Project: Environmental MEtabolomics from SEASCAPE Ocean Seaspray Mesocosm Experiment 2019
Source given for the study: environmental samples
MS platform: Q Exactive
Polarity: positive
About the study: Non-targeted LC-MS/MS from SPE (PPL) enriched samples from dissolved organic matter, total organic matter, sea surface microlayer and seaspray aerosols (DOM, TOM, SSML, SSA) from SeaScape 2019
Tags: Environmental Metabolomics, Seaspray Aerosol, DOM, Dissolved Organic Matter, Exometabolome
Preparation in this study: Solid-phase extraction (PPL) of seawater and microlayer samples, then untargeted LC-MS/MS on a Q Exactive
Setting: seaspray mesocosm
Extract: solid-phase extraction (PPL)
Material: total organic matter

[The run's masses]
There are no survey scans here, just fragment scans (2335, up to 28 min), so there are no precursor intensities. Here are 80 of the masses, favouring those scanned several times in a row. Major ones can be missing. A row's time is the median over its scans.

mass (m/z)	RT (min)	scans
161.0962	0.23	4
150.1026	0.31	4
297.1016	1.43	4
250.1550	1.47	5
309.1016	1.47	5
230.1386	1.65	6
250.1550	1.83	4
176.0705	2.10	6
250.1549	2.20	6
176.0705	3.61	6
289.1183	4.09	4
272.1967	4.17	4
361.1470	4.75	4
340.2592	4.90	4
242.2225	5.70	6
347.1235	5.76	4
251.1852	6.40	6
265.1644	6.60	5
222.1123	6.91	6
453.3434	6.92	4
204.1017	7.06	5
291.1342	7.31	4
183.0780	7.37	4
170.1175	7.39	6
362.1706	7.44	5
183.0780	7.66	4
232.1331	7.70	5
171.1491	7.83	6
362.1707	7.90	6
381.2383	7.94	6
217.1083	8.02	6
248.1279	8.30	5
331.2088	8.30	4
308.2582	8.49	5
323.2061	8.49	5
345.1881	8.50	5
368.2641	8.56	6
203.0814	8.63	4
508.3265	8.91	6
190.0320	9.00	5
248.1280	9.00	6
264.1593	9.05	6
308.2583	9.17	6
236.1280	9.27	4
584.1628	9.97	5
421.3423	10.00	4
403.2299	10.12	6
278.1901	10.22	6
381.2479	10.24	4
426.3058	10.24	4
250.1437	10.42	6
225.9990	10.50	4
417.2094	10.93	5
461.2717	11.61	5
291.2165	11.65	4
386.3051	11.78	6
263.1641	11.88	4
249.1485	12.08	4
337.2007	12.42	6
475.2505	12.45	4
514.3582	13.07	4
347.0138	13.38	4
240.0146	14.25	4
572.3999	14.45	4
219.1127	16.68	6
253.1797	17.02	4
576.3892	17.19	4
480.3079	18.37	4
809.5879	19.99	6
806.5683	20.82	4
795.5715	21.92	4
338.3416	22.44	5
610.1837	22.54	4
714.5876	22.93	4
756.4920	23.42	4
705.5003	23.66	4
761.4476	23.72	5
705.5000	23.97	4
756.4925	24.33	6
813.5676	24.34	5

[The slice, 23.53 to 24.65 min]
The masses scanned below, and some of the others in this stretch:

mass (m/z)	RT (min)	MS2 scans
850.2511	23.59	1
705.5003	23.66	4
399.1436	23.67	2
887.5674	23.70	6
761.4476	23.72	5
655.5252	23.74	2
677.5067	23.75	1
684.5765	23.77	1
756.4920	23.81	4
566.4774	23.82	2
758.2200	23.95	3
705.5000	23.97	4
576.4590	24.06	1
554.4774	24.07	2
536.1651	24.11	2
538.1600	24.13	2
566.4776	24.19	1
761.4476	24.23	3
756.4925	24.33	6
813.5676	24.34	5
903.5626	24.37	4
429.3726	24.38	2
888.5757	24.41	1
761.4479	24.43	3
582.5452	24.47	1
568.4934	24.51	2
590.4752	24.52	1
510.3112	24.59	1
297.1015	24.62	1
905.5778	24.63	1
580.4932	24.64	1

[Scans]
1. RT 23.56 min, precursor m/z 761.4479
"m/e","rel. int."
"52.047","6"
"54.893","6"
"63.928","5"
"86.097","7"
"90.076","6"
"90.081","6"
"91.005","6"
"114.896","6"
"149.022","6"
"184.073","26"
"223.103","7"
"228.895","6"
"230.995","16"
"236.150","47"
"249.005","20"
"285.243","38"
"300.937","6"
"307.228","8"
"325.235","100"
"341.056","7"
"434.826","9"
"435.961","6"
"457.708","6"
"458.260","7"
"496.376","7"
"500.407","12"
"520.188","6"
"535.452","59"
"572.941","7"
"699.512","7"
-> C37H70NaO12S+; most likely C37H70O12S as [M+Na]+. No structure assigned. Estimated probability 0.87. Class: Glycerolipids. A better scan would help confirm this.
Peak assignments: m/z 149.022 C8H5O3+; m/z 230.995 C8H7O6S+; m/z 249.005 C8H9O7S+; m/z 285.243 C17H33O3+; m/z 325.235 C17H34NaO4+; m/z 535.452 C32H64NaO2S+

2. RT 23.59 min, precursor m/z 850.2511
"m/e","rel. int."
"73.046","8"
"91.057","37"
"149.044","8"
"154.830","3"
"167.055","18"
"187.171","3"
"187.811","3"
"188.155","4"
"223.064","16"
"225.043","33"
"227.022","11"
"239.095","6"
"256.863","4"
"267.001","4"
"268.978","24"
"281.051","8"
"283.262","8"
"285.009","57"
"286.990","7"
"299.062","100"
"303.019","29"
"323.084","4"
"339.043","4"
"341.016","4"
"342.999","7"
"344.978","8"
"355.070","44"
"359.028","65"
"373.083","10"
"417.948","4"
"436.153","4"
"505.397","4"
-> Likely siloxane background ion. Estimated probability 0.95.

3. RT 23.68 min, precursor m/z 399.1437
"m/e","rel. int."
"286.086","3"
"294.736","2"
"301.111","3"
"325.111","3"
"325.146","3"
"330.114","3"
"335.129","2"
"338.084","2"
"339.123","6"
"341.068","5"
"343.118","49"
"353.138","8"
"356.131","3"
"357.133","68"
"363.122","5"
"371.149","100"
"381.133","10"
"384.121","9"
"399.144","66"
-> C22H23O7+; most likely C22H22O7 as [M+H]+. No structure assigned. Estimated probability 0.73.
Peak assignments: m/z 339.123 C20H19O5+ (loss of C2H4O2); m/z 343.118 C19H19O6+ (loss of C3H4O); m/z 353.138 C21H21O5+ (loss of CH2O2); m/z 357.133 C20H21O6+ (loss of C2H2O); m/z 363.122 C22H19O5+ (loss of 2 H2O); m/z 371.149 C21H23O6+ (loss of CO); m/z 381.133 C22H21O6+ (loss of H2O); m/z 399.144 C22H23O7+ precursor

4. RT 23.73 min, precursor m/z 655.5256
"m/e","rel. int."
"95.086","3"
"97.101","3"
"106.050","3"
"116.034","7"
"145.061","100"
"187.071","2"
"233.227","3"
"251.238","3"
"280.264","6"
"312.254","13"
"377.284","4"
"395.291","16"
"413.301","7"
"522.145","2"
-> C37H71N2O7+; most likely C37H70N2O7 as [M+H]+. No structure assigned. Estimated probability 0.99.
Peak assignments: m/z 116.034 C4H6NO3+; m/z 145.061 C5H9N2O3+; m/z 280.264 C18H34NO+; m/z 312.254 C18H34NO3+; m/z 395.291 C22H39N2O4+; m/z 413.301 C22H41N2O5+
Chance of each structure for C37H70N2O7 [M+H]+: CC(C)CCCCCCCCCCCC(=O)OC(CCCCCCCCCCCC(C)C)CC(=O)NCC(=O)NC(CO)C(=O)O 0.49; NAGlySer 15:0/17:0, CCCCCCCCCCCCCCC(=O)OC(CCCCCCCC)CCCCCCCC(=O)NCC(=O)NC(CO)C(=O)O 0.08; not listed 0.43

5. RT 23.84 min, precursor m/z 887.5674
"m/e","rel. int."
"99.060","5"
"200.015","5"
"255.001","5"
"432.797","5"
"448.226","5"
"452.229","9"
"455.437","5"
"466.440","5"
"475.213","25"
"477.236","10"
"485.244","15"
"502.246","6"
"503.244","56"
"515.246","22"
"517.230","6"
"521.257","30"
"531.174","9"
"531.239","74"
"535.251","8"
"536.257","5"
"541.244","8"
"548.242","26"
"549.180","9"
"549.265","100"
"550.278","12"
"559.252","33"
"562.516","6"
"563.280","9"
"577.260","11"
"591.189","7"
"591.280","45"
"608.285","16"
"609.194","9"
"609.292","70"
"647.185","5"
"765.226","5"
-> Best ion formula, uncertain: C55H75N4O6+.

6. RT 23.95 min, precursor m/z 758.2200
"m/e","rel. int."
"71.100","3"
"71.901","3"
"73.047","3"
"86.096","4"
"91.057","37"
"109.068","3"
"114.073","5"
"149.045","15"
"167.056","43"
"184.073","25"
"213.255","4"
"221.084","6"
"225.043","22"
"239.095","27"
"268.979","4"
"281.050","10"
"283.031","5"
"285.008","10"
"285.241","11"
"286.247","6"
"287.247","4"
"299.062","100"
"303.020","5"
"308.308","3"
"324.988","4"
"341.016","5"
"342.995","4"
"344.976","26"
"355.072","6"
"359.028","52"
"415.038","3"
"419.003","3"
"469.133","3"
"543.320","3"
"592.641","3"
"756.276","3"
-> Likely siloxane background ion. Estimated probability 0.95.

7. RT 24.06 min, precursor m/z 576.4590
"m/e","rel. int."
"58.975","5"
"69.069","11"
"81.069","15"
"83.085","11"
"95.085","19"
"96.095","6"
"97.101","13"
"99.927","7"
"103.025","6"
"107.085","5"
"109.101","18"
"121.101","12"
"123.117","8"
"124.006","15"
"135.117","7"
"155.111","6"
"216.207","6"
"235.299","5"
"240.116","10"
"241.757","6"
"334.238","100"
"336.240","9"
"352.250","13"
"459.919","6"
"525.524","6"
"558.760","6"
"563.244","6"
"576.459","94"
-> Composition C33H63NNaO5+; not identified further. A better scan would help confirm this.

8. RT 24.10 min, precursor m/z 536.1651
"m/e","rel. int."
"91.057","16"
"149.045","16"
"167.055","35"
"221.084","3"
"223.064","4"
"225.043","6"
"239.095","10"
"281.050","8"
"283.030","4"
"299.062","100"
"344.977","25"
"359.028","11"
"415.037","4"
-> Likely siloxane background ion. Estimated probability 0.95.

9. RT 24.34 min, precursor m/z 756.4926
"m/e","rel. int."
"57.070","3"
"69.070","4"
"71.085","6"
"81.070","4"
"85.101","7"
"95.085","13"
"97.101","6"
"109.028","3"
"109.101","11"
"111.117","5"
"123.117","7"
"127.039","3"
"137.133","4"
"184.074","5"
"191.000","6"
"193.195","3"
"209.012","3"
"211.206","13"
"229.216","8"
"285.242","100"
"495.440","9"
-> Likely the lipid SQDG 28:0 (C37H70O12S, [M+NH4]+). Estimated probability 0.87.
Peak assignments: m/z 71.085 C5H11+; m/z 81.070 C6H9+; m/z 85.101 C6H13+; m/z 95.085 C7H11+; m/z 97.101 C7H13+; m/z 109.101 C8H13+; m/z 111.117 C8H15+; m/z 123.117 C9H15+; m/z 137.133 C10H17+; m/z 191.000 C6H7O5S+; m/z 211.206 C14H27O+; m/z 229.216 C14H29O2+; m/z 285.242 C17H33O3+; m/z 495.440 C31H59O4+

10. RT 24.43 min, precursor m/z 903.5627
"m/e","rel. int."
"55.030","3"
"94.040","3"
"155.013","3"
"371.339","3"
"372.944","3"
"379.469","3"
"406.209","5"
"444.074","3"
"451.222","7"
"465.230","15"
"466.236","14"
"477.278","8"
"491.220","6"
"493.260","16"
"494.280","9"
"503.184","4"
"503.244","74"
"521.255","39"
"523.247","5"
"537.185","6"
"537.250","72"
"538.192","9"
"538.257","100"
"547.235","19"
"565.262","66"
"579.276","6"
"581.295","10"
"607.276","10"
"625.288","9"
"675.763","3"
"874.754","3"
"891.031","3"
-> [M+H]+ of C55H74N4O7; a weak lead is C=Cc1c(C)c2cc3nc(c4c5nc(cc6[nH]c(cc1[nH]2)c(C)c6CC)C(C)=C5C(=O)OC4(O)C(=O)OC)C(CCC(=O)OCC=C(C)CCCC(C)CCCC(C)CCCC(C)C)C3C or something close to it. A better scan would help confirm this. Estimated probability 0.55.
Peak assignments: m/z 451.222 C26H31N2O5+; m/z 465.230 C31H31NO3+•; m/z 466.236 C31H32NO3+; m/z 477.278 C34H37O2+; m/z 493.260 C31H33N4O2+; m/z 494.280 C32H36N3O2+; m/z 503.184 C33H27O5+; m/z 523.247 C34H35O5+; m/z 537.250 C32H33N4O4+; m/z 581.295 C31H41N4O7+; m/z 625.288 C37H41N2O7+

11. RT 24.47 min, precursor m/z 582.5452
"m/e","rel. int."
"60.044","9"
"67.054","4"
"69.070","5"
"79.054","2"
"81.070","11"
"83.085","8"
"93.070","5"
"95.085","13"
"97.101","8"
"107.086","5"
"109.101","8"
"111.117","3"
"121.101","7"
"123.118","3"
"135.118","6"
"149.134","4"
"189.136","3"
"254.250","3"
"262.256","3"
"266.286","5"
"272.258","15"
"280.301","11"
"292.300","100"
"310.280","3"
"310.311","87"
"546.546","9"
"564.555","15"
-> C36H72NO4+; most likely C36H71NO4 as [M+H]+. No structure assigned. Estimated probability 0.97.
Peak assignments: m/z 60.044 C2H6NO+; m/z 67.054 C5H7+; m/z 69.070 C5H9+; m/z 81.070 C6H9+; m/z 83.085 C6H11+; m/z 93.070 C7H9+; m/z 95.085 C7H11+; m/z 97.101 C7H13+; m/z 107.086 C8H11+; m/z 109.101 C8H13+; m/z 121.101 C9H13+; m/z 135.118 C10H15+; m/z 272.258 C16H34NO2+; m/z 292.300 C20H38N+; m/z 310.311 C20H40NO+

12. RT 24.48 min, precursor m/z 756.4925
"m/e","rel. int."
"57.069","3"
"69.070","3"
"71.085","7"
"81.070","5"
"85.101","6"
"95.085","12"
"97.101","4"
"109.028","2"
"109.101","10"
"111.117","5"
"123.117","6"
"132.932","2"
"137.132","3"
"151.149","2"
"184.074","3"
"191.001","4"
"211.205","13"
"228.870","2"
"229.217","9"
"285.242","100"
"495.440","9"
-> Likely the lipid SQDG 28:0 (C37H70O12S, [M+NH4]+). Estimated probability 0.87.
Peak assignments: m/z 71.085 C5H11+; m/z 81.070 C6H9+; m/z 85.101 C6H13+; m/z 95.085 C7H11+; m/z 109.101 C8H13+; m/z 111.117 C8H15+; m/z 123.117 C9H15+; m/z 211.205 C14H27O+; m/z 229.217 C14H29O2+; m/z 285.242 C17H33O3+; m/z 495.440 C31H59O4+

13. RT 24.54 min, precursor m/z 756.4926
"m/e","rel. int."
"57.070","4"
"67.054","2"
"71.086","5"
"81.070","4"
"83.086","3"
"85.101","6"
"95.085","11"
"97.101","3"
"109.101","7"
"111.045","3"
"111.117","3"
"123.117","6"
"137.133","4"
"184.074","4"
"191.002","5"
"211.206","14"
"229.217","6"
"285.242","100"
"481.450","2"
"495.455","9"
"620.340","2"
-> Likely the lipid SQDG 28:0 (C37H70O12S, [M+NH4]+). Estimated probability 0.75.
Peak assignments: m/z 57.070 C4H9+; m/z 71.086 C5H11+; m/z 81.070 C6H9+; m/z 85.101 C6H13+; m/z 95.085 C7H11+; m/z 109.101 C8H13+; m/z 123.117 C9H15+; m/z 191.002 C6H7O5S+; m/z 211.206 C14H27O+; m/z 285.242 C17H33O3+; m/z 495.455 C35H59O+

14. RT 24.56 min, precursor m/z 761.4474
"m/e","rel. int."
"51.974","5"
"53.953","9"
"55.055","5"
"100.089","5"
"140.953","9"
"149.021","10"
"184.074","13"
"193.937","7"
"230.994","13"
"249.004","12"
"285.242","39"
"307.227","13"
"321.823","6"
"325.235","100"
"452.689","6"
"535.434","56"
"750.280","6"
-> A weak lead: SQDG 28:0, C37H70O12S, [M+Na]+. Estimated probability 0.52.
Peak assignments: m/z 149.021 C6H6NaO3+; m/z 249.004 C6H10NaO7S+; m/z 285.242 C17H33O3+; m/z 307.227 C19H31O3+; m/z 325.235 C17H34NaO4+

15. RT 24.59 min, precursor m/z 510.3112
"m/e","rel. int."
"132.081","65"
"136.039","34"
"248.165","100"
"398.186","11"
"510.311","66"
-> [M+H]+ of C33H39N3O2, probably Cyasorb, CCCCCCCCOc1ccc(-c2nc(-c3ccc(C)cc3C)nc(-c3ccc(C)cc3C)n2)c(O)c1. Estimated probability 0.82. Class: Phenol ethers.
Peak assignments: m/z 132.081 C9H10N+; m/z 136.039 C7H6NO2+; m/z 248.165 C15H22NO2+; m/z 398.186 C25H24N3O2+; m/z 510.311 C33H40N3O2+ precursor
Chance of each structure for C33H39N3O2 [M+H]+: Cyasorb, CCCCCCCCOc1ccc(-c2nc(-c3ccc(C)cc3C)nc(-c3ccc(C)cc3C)n2)c(O)c1 0.82; CCCCC(CC)COc1ccc(-c2nc(-c3ccc(C)cc3C)nc(-c3ccc(C)cc3C)n2)c(O)c1 0.03; not listed 0.15

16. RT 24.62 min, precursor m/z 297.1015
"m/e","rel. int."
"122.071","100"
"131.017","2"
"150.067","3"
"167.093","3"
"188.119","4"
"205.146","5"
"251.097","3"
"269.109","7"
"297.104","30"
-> Best ion formula, uncertain: C12H17N4O3S+. Estimated probability 0.78.
Peak assignments: m/z 122.071 C6H8N3+; m/z 188.119 C11H14N3+; m/z 205.146 C11H17N4+ (loss of CO3S); m/z 297.104 C12H17N4O3S+ precursor

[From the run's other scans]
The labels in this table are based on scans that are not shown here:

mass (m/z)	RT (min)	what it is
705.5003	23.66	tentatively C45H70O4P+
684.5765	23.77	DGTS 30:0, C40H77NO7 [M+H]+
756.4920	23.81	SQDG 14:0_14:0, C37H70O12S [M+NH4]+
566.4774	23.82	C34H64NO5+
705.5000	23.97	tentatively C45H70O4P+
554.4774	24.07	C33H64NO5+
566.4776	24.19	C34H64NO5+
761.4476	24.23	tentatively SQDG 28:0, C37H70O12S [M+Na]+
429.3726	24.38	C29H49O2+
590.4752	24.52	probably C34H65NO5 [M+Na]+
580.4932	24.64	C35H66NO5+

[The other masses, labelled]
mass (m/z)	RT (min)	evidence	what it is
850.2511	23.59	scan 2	probably a siloxane background ion
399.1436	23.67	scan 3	probably C22H22O7 [M+H]+
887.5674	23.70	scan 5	tentatively C55H75N4O6+
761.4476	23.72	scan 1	probably C37H70O12S [M+Na]+
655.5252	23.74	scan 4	probably C37H70N2O7 [M+H]+
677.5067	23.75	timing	probably [M+Na]+ of the molecule that gives 655.5252 (C37H70N2O7)
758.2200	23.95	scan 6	probably a siloxane background ion
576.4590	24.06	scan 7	probably C33H63NNaO5+
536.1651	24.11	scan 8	probably a siloxane background ion
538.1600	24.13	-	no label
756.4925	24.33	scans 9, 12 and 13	likely SQDG 28:0, C37H70O12S [M+NH4]+
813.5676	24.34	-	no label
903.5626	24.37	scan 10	tentatively C=Cc1c(C)c2cc3nc(c4c5nc(cc6[nH]c(cc1[nH]2)c(C)c6CC)C(C)=C5C(=O)OC4(O)C(=O)OC)C(CCC(=O)OCC=C(C)CCCC(C)CCCC(C)CCCC(C)C)C3C or an isomer, C55H74N4O7 [M+H]+
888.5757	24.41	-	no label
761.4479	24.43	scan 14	tentatively SQDG 28:0, C37H70O12S [M+Na]+
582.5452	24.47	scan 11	probably C36H71NO4 [M+H]+
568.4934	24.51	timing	probably [M+H]+ of the molecule that gives 590.4752 (C34H65NO5)
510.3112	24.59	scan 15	likely Cyasorb, C33H39N3O2 [M+H]+, usually a lab contaminant
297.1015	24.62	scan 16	tentatively C12H17N4O3S+
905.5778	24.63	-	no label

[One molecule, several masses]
- At 23.74 min, 2 masses probably come from one molecule, C37H70N2O7: 655.5252 [M+H]+ and 677.5067 [M+Na]+.
- At 24.52 min, 2 masses probably come from one molecule, C34H65NO5: 590.4752 [M+Na]+ and 568.4934 [M+H]+.